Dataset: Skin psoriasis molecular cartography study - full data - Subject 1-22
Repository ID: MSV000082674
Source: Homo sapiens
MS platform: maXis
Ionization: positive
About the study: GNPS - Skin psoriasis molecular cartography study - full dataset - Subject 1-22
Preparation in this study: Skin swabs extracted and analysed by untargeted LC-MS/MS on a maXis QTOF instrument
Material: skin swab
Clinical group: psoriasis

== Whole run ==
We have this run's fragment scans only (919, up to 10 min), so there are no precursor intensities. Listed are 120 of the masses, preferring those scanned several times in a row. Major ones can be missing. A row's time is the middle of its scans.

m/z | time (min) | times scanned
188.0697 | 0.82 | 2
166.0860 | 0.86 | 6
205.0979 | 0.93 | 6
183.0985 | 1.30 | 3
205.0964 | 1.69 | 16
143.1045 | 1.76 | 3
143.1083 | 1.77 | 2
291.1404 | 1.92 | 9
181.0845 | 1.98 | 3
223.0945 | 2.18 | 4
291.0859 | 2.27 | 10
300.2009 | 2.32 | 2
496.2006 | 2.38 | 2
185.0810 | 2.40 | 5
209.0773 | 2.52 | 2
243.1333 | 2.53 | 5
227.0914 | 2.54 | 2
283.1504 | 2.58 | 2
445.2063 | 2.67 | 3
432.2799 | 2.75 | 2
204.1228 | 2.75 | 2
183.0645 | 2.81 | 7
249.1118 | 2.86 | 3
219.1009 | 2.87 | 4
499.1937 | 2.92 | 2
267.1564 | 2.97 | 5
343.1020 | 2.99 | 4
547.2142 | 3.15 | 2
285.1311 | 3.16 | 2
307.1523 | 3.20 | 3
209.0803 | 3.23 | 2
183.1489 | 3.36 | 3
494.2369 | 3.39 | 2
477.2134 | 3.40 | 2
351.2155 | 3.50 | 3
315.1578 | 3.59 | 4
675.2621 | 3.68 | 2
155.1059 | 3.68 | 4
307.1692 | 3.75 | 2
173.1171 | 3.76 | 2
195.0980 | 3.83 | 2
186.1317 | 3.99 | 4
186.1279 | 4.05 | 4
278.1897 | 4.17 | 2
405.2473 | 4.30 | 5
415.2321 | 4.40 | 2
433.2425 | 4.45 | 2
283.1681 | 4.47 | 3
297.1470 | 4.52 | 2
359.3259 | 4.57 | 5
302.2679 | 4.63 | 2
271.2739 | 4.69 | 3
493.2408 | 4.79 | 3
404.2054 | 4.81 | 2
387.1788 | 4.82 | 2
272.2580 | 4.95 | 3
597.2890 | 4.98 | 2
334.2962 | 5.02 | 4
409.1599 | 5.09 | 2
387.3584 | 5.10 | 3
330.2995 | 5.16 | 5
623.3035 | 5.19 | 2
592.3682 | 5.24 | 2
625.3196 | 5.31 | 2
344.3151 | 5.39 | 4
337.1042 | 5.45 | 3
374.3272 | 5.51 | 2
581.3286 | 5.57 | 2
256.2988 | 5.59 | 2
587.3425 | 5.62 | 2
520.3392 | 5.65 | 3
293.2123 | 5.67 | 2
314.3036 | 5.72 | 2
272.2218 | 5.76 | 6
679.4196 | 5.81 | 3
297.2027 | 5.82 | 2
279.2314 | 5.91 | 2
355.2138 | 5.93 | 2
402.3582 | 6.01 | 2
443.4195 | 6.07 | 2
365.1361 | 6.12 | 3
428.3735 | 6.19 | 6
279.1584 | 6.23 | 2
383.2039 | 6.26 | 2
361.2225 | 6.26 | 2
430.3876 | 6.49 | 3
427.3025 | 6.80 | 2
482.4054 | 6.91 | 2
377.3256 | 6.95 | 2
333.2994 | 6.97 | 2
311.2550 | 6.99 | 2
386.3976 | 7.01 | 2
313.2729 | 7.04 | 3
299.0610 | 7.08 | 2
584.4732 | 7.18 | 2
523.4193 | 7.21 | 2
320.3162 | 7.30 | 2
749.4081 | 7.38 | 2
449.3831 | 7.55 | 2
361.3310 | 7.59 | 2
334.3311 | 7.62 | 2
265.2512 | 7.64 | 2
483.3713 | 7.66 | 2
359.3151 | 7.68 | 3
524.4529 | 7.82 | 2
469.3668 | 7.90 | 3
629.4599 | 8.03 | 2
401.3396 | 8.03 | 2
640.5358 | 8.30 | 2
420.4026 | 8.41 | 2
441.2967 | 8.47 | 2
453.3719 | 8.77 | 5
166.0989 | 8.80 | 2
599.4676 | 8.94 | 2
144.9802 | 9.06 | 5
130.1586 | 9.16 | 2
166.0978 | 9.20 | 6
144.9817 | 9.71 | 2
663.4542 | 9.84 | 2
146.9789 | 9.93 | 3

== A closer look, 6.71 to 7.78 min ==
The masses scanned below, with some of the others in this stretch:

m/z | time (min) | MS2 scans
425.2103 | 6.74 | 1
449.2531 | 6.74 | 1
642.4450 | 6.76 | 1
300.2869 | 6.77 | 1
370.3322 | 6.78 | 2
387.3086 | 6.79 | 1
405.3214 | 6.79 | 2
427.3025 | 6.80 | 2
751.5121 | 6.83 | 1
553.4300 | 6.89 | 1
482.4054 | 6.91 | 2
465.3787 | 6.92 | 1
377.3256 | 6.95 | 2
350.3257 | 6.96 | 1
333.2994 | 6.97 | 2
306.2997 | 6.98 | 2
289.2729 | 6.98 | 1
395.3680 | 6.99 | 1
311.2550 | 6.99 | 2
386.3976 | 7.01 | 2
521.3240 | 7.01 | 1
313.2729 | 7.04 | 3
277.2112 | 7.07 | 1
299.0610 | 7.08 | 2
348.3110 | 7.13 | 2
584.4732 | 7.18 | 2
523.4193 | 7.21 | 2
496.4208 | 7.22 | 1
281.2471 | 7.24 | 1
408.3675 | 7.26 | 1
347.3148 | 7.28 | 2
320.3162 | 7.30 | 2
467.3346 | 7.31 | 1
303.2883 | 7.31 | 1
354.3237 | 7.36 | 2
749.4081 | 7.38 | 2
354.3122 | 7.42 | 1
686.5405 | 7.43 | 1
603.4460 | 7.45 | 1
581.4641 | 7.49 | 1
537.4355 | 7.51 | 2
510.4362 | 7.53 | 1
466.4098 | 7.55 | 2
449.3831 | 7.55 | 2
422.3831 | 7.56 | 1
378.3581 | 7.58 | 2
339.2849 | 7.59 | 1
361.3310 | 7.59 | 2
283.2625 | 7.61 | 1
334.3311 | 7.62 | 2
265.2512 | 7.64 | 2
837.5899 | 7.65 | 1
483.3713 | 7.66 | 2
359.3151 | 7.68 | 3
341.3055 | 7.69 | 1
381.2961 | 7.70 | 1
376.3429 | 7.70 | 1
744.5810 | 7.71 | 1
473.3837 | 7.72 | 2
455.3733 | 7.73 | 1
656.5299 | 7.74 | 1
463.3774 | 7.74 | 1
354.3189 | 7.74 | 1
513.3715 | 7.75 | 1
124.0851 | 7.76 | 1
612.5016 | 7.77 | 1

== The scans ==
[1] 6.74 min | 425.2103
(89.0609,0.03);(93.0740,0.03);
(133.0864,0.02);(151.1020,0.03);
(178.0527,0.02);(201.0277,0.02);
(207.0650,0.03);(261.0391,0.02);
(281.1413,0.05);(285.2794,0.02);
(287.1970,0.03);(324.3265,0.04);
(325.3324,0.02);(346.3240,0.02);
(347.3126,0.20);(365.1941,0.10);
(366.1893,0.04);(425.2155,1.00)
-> Low-mass fragments fit 133.0864 C6H13O3+, 89.0609 C4H9O2+. Possible markers: 89.0609 (polyethylene glycol unit).

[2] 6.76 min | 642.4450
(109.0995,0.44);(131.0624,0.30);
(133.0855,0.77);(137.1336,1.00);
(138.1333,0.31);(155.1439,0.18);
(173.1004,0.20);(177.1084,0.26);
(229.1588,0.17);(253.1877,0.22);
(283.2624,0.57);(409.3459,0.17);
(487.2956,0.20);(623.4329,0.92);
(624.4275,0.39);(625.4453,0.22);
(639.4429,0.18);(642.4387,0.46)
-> Low-mass fragments fit 155.1439 C10H19O+, 137.1336 C10H17+.

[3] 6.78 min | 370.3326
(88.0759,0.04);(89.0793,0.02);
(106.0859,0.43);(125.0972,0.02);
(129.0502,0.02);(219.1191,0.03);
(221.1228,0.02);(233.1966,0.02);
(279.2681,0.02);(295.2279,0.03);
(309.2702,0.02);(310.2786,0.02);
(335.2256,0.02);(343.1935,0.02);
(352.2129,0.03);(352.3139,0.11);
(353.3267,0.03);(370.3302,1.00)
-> The ion is C22H44NO3+. (p = 0.96)

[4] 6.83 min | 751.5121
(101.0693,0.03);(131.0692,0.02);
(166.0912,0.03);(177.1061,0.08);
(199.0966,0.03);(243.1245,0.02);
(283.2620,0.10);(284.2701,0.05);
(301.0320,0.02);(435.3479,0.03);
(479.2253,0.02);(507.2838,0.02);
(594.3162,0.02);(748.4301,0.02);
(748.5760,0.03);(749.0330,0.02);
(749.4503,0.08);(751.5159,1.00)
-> Ion formula probably C37H76NaO13+. This ion alone may not settle the call.

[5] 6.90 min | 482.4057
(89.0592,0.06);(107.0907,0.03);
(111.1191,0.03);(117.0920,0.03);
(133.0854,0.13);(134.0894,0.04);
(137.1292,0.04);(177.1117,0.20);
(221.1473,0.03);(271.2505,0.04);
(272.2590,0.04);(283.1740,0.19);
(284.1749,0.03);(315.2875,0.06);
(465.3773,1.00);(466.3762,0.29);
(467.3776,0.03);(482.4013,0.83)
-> The ion is C25H56NO7+. (p = 0.94) Class: Organooxygen compounds.

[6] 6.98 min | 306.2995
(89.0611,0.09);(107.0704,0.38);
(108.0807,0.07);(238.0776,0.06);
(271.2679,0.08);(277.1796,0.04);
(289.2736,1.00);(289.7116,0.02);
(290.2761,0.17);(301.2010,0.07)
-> Likely formula C17H36O3 ([M+NH4]+, ion C17H40NO3+). (p = 0.97).
Possible structures for C17H36O3 [M+NH4]+ (probability): 2-(2-tridecoxyethoxy)ethanol, CCCCCCCCCCCCCOCCOCCO: 0.28; 2-[2-(11-methyldodecoxy)ethoxy]ethanol, CC(C)CCCCCCCCCCOCCOCCO: 0.05; CCC(C)CCCCCCCCCOCCOCCO (in silico): 0.03; something else: 0.64

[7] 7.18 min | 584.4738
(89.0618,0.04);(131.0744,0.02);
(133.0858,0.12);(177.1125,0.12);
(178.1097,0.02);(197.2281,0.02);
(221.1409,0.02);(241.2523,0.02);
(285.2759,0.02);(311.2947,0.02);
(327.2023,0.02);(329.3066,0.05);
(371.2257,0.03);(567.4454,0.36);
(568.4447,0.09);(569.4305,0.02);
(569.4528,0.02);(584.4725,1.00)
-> The ion is C30H66NO9+. (p = 0.96)

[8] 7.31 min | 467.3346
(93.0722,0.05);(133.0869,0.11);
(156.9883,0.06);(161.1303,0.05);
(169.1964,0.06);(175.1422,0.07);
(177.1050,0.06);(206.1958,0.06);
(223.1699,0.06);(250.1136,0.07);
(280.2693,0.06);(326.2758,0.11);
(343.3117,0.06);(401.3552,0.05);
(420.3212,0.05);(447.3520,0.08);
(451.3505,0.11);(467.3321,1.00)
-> No confident match or formula.

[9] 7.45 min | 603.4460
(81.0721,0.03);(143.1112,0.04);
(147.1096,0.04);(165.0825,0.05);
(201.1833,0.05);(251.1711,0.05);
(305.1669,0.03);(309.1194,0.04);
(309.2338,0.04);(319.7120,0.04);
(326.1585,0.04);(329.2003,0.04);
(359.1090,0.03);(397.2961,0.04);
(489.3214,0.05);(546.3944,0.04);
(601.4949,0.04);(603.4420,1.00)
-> Ion formula probably C31H64NaO9+. This ion alone may not settle the call.

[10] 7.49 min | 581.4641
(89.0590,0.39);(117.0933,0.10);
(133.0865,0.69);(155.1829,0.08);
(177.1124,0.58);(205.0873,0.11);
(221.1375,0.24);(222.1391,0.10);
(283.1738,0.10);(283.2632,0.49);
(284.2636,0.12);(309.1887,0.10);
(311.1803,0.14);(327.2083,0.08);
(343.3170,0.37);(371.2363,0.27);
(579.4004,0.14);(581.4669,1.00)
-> Ion formula probably C31H65O9+. This scan alone may not settle the call. (p = 0.76).
Possible structures for C31H64O9 [M+H]+ (probability): CCCCCCCCCCCCCCCOCCOCCOCCOCCOCCOCCOCCOCCO: 0.14; CC(C)(C)OCCCCCCCCCCCCCOCCOCCOCCOCCOCCOCCOCCO: 0.07; something else: 0.79

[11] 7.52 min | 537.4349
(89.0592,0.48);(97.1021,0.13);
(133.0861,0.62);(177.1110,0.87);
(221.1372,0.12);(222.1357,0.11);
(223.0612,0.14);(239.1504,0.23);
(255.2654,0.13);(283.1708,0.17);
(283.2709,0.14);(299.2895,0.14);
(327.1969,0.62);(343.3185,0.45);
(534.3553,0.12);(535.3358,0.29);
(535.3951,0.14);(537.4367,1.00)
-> Ion formula probably C29H61O8+. (p = 0.74).
Possible structures for C29H60O8 [M+H]+ (probability): CCCCCCCCCCCCCCCOCCOCCOCCOCCOCCOCCOCCO: 0.05; CCCCCCCCC(CCCCCC)OCCOCCOCCOCCOCCOCCOCCO: 0.05; something else: 0.90

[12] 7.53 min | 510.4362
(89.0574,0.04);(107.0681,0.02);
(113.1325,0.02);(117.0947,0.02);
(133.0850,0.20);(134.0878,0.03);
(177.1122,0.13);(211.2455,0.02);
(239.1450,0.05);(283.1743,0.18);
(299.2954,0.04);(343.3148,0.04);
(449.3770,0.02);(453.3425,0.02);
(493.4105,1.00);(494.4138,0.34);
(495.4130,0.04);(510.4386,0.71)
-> Tentatively CCCCCCCCCCCCCCCOCCOCCOCCOCCOCCOCCO or a related isomer (C27H56O7, [M+NH4]+). (p = 0.62)

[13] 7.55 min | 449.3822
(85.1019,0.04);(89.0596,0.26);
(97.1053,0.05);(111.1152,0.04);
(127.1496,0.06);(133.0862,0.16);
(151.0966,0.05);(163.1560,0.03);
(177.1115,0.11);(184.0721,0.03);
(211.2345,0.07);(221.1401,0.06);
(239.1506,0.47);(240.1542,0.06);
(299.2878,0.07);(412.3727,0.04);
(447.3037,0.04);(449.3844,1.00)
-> The ion is C25H53O6+. This scan alone may not settle the call.

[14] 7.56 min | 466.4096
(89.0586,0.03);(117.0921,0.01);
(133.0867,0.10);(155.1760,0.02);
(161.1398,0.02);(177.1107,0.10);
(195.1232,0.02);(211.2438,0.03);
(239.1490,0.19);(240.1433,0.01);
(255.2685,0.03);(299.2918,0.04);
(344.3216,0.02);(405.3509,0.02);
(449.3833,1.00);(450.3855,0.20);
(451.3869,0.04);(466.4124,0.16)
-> Tentatively CCCCCCCCCCCCCCCOCCOCCOCCOCCOCCO or a related isomer (C25H52O6, [M+NH4]+). (p = 0.57)

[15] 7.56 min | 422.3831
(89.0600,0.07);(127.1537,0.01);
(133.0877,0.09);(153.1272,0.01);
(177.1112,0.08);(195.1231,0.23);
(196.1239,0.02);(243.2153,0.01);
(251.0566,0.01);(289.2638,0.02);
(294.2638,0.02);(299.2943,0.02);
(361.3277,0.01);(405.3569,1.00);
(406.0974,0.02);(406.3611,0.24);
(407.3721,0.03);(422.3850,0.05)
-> Tentatively 2-[2-[2-(2-pentadecoxyethoxy)ethoxy]ethoxy]ethanol, CCCCCCCCCCCCCCCOCCOCCOCCOCCO or a related isomer (C23H48O5, [M+NH4]+). (p = 0.65) Class: Organooxygen compounds.

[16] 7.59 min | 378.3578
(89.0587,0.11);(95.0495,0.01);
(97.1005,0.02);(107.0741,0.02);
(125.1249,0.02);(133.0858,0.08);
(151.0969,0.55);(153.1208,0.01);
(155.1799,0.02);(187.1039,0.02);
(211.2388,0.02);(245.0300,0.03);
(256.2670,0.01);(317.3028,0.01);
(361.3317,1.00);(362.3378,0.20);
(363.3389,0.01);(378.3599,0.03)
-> Tentatively 2-[2-(2-pentadecoxyethoxy)ethoxy]ethanol, CCCCCCCCCCCCCCCOCCOCCOCCO or a related isomer (C21H44O4, [M+NH4]+). (p = 0.62) Class: Organooxygen compounds.

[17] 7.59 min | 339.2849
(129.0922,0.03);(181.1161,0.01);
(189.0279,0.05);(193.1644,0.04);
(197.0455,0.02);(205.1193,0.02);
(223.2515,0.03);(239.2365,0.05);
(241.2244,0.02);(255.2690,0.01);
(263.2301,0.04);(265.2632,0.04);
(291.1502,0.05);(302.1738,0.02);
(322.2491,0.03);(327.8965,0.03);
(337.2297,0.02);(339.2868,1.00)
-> Ion formula probably C19H40NaO3+. This ion alone may not settle the call.

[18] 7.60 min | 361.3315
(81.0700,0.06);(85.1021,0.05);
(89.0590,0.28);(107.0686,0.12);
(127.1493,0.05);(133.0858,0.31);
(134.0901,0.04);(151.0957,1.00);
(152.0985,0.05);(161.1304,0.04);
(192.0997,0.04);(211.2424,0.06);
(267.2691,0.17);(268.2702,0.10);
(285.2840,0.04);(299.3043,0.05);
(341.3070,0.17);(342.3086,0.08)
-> Appears at about the same time as scan 16, and the two masses fit one molecule, C21H44O4, as [M+NH4]+ there and [M+H]+ here. Tentatively 2-[2-(2-pentadecoxyethoxy)ethoxy]ethanol, CCCCCCCCCCCCCCCOCCOCCOCCO or a related isomer (C21H44O4, [M+H]+). (p = 0.62)

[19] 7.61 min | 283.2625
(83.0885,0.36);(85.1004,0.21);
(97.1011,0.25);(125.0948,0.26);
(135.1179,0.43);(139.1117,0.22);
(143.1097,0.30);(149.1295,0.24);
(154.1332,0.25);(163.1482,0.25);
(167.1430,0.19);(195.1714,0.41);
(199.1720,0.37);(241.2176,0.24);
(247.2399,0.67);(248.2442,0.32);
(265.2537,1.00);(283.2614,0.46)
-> The ion is C18H35O2+.

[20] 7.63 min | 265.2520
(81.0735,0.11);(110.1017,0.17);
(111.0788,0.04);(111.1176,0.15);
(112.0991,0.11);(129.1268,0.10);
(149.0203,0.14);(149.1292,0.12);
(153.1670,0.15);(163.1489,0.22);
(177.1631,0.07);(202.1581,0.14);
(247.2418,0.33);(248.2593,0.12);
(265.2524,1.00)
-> Likely formula C18H32O ([M+H]+, ion C18H33O+).

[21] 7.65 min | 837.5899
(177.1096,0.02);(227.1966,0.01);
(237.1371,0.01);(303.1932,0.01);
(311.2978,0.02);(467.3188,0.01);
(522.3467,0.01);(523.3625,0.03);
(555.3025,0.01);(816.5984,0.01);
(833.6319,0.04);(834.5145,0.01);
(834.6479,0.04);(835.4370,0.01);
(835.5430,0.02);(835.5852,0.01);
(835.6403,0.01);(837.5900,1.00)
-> Ion formula probably C42H86NaO14+. This ion alone may not settle the call.

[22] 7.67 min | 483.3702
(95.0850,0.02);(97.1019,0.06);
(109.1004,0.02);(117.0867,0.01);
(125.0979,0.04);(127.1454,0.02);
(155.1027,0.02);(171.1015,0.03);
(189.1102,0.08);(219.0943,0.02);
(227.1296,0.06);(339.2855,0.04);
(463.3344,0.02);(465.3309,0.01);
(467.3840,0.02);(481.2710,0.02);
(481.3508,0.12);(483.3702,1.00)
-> Ion formula probably C28H51O6+. Possibly formed in the source.

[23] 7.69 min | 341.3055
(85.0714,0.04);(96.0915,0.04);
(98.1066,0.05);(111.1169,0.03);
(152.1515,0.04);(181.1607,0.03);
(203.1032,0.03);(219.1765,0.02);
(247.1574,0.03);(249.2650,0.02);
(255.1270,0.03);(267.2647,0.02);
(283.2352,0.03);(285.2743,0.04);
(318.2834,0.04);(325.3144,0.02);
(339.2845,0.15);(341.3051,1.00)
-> Ion formula probably C21H41O3+. This scan alone may not settle the call.

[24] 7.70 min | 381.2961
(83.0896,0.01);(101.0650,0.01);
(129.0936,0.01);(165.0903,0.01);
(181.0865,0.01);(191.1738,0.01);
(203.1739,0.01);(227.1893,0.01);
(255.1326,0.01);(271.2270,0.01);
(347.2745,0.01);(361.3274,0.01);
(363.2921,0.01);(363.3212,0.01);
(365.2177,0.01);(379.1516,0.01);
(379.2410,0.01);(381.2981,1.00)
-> The ion is C21H42NaO4+. This ion alone may not settle the call.

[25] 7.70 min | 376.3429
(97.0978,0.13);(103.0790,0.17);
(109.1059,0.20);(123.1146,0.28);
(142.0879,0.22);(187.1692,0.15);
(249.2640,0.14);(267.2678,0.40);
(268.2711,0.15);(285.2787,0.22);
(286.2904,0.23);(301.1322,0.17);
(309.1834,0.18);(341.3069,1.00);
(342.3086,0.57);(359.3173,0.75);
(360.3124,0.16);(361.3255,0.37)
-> Tentatively the lipid MG 18:0 (C21H42O4, [M+NH4]+).

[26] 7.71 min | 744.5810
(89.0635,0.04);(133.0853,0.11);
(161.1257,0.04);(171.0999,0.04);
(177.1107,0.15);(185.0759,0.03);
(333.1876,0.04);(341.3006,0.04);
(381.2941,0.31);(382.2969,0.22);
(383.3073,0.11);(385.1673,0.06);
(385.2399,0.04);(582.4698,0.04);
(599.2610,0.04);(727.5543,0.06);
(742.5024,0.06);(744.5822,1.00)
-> Ion formula probably C38H82NO12+. This scan alone may not settle the call.

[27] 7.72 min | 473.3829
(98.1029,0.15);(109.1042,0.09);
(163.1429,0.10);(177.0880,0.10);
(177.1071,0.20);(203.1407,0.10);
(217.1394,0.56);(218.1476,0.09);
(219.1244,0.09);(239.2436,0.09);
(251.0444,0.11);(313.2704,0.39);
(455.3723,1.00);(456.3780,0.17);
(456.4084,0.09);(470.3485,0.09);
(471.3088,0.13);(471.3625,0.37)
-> Ion formula probably C27H53O6+. Some main peaks are unassigned, so the spectrum may be mixed.

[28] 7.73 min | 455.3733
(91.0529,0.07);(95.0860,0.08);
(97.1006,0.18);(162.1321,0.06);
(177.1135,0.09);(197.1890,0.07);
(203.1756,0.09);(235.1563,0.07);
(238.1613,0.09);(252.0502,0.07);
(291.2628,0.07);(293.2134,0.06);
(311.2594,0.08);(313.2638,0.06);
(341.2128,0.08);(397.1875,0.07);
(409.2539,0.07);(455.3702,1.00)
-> Ion formula probably C27H51O5+. This ion alone may not settle the call.

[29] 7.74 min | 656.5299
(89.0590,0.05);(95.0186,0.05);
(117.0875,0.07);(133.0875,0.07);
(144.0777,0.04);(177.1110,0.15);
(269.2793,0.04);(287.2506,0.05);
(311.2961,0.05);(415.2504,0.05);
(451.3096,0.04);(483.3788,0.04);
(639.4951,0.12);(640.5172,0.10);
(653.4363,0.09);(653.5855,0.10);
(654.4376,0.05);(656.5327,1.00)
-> Ion formula probably C34H74NO10+.

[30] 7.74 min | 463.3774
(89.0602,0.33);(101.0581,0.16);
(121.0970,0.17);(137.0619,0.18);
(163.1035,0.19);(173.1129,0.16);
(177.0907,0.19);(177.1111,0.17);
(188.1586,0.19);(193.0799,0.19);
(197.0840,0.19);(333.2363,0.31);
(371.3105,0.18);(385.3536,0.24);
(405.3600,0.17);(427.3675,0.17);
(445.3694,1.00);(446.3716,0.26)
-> Ion formula probably C29H51O4+. Some main peaks are unassigned, so the spectrum may be mixed.

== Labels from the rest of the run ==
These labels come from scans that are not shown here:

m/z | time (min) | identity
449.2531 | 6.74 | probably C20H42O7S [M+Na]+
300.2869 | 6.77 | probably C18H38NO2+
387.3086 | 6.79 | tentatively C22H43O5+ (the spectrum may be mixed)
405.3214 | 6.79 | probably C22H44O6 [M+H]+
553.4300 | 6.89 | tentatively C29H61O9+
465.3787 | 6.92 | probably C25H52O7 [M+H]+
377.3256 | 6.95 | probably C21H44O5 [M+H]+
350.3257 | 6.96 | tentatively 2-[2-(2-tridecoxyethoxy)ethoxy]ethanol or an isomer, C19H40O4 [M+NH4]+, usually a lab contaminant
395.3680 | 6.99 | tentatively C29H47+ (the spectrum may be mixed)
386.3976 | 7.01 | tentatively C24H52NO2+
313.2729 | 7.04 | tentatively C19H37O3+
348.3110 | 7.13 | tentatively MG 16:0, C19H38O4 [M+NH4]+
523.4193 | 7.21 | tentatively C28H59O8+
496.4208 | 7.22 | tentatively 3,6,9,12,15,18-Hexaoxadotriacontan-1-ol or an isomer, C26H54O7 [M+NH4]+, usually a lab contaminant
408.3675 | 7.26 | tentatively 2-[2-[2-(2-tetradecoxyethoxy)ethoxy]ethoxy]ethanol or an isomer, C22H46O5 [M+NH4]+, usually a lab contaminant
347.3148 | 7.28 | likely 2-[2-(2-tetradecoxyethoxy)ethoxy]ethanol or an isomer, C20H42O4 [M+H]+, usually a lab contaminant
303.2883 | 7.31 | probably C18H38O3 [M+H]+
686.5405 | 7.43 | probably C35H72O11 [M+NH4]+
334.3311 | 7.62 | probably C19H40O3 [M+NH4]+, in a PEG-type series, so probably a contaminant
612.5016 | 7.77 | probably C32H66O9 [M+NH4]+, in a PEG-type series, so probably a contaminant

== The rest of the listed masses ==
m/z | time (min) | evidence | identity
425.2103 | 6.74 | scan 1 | not assigned
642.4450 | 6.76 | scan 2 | not assigned
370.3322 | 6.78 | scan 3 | C22H44NO3+
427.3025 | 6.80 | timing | probably [M+Na]+ of the molecule that gives 405.3214 (C22H44O6)
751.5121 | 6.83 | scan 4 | tentatively C37H76NaO13+
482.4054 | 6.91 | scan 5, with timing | probably [M+NH4]+ of the molecule that gives 465.3787 (C25H52O7)
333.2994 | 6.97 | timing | probably [M+H]+ of the molecule that gives 350.3257 (tentatively 2-[2-(2-tridecoxyethoxy)ethoxy]ethanol or an isomer), usually a lab contaminant
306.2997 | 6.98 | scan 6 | probably C17H36O3 [M+NH4]+
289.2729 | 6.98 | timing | probably [M+H]+ of the molecule that gives 306.2997 (C17H36O3)
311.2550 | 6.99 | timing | probably [M+Na]+ of the molecule that gives 306.2997 (C17H36O3)
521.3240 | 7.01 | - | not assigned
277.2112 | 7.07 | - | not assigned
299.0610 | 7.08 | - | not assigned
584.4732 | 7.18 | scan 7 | C30H66NO9+
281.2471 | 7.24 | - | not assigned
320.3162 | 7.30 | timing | probably [M+NH4]+ of the molecule that gives 303.2883 (C18H38O3)
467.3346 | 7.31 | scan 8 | not assigned
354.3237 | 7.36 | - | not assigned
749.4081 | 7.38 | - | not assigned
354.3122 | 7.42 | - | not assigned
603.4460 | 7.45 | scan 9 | tentatively C31H64NaO9+
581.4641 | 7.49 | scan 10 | tentatively C31H65O9+
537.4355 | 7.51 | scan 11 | tentatively C29H61O8+
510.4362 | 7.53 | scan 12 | tentatively CCCCCCCCCCCCCCCOCCOCCOCCOCCOCCOCCO or an isomer, C27H56O7 [M+NH4]+, usually a lab contaminant
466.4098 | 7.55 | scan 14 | tentatively CCCCCCCCCCCCCCCOCCOCCOCCOCCOCCO or an isomer, C25H52O6 [M+NH4]+, usually a lab contaminant
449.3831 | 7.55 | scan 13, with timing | probably [M+H]+ of the molecule that gives 466.4098 (tentatively CCCCCCCCCCCCCCCOCCOCCOCCOCCOCCO or an isomer), usually a lab contaminant
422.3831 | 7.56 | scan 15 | tentatively 2-[2-[2-(2-pentadecoxyethoxy)ethoxy]ethoxy]ethanol or an isomer, C23H48O5 [M+NH4]+, usually a lab contaminant
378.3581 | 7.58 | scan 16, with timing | probably [M+NH4]+ of the molecule that gives 361.3310 (tentatively 2-[2-(2-pentadecoxyethoxy)ethoxy]ethanol or an isomer), usually a lab contaminant
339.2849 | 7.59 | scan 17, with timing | probably [M+Na]+ of the molecule that gives 334.3311 (C19H40O3), in a PEG-type series, so probably a contaminant
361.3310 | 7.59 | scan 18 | tentatively 2-[2-(2-pentadecoxyethoxy)ethoxy]ethanol or an isomer, C21H44O4 [M+H]+, usually a lab contaminant
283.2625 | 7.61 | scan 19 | probably C18H35O2+
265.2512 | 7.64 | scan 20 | probably C18H32O [M+H]+
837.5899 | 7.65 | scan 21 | tentatively C42H86NaO14+
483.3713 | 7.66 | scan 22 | tentatively C28H51O6+
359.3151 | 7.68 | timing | probably [M+H]+ of the molecule that gives 376.3429 (tentatively MG 18:0)
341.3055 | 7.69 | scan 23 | tentatively C21H41O3+
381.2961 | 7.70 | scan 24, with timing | probably [M+Na]+ of the molecule that gives 376.3429 (tentatively MG 18:0)
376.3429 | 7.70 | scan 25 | tentatively MG 18:0, C21H42O4 [M+NH4]+
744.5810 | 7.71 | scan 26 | tentatively C38H82NO12+
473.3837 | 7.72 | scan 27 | tentatively C27H53O6+ (the spectrum may be mixed)
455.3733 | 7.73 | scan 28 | tentatively C27H51O5+
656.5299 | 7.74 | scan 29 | tentatively C34H74NO10+, in a PEG-type series, so probably a contaminant
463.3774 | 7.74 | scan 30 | tentatively C29H51O4+ (the spectrum may be mixed)
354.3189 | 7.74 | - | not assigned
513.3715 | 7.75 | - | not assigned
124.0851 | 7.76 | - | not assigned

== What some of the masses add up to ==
- At 6.79 min, 2 masses probably come from one molecule, C22H44O6: 405.3214 [M+H]+ and 427.3025 [M+Na]+.
- At 6.92 min, 2 masses probably come from one molecule, C25H52O7: 465.3787 [M+H]+ and 482.4054 [M+NH4]+.
- At 6.96 min, 2 masses probably come from one molecule, tentatively 2-[2-(2-tridecoxyethoxy)ethoxy]ethanol or an isomer (C19H40O4), usually a lab contaminant: 350.3257 [M+NH4]+ and 333.2994 [M+H]+.
- At 6.98 min, 3 masses probably come from one molecule, C17H36O3: 306.2997 [M+NH4]+, 289.2729 [M+H]+ and 311.2550 [M+Na]+.
- At 7.31 min, 2 masses probably come from one molecule, C18H38O3: 303.2883 [M+H]+ and 320.3162 [M+NH4]+.
- At 7.55 min, 2 masses probably come from one molecule, tentatively CCCCCCCCCCCCCCCOCCOCCOCCOCCOCCO or an isomer (C25H52O6), usually a lab contaminant: 466.4098 [M+NH4]+ and 449.3831 [M+H]+.
- At 7.59 min, 2 masses probably come from one molecule, tentatively 2-[2-(2-pentadecoxyethoxy)ethoxy]ethanol or an isomer (C21H44O4), usually a lab contaminant: 361.3310 [M+H]+ and 378.3581 [M+NH4]+.
- At 7.62 min, 2 masses probably come from one molecule, C19H40O3, in a PEG-type series, so probably a contaminant: 334.3311 [M+NH4]+ and 339.2849 [M+Na]+.
- At 7.70 min, 3 masses probably come from one molecule, tentatively MG 18:0 (C21H42O4): 376.3429 [M+NH4]+, 359.3151 [M+H]+ and 381.2961 [M+Na]+.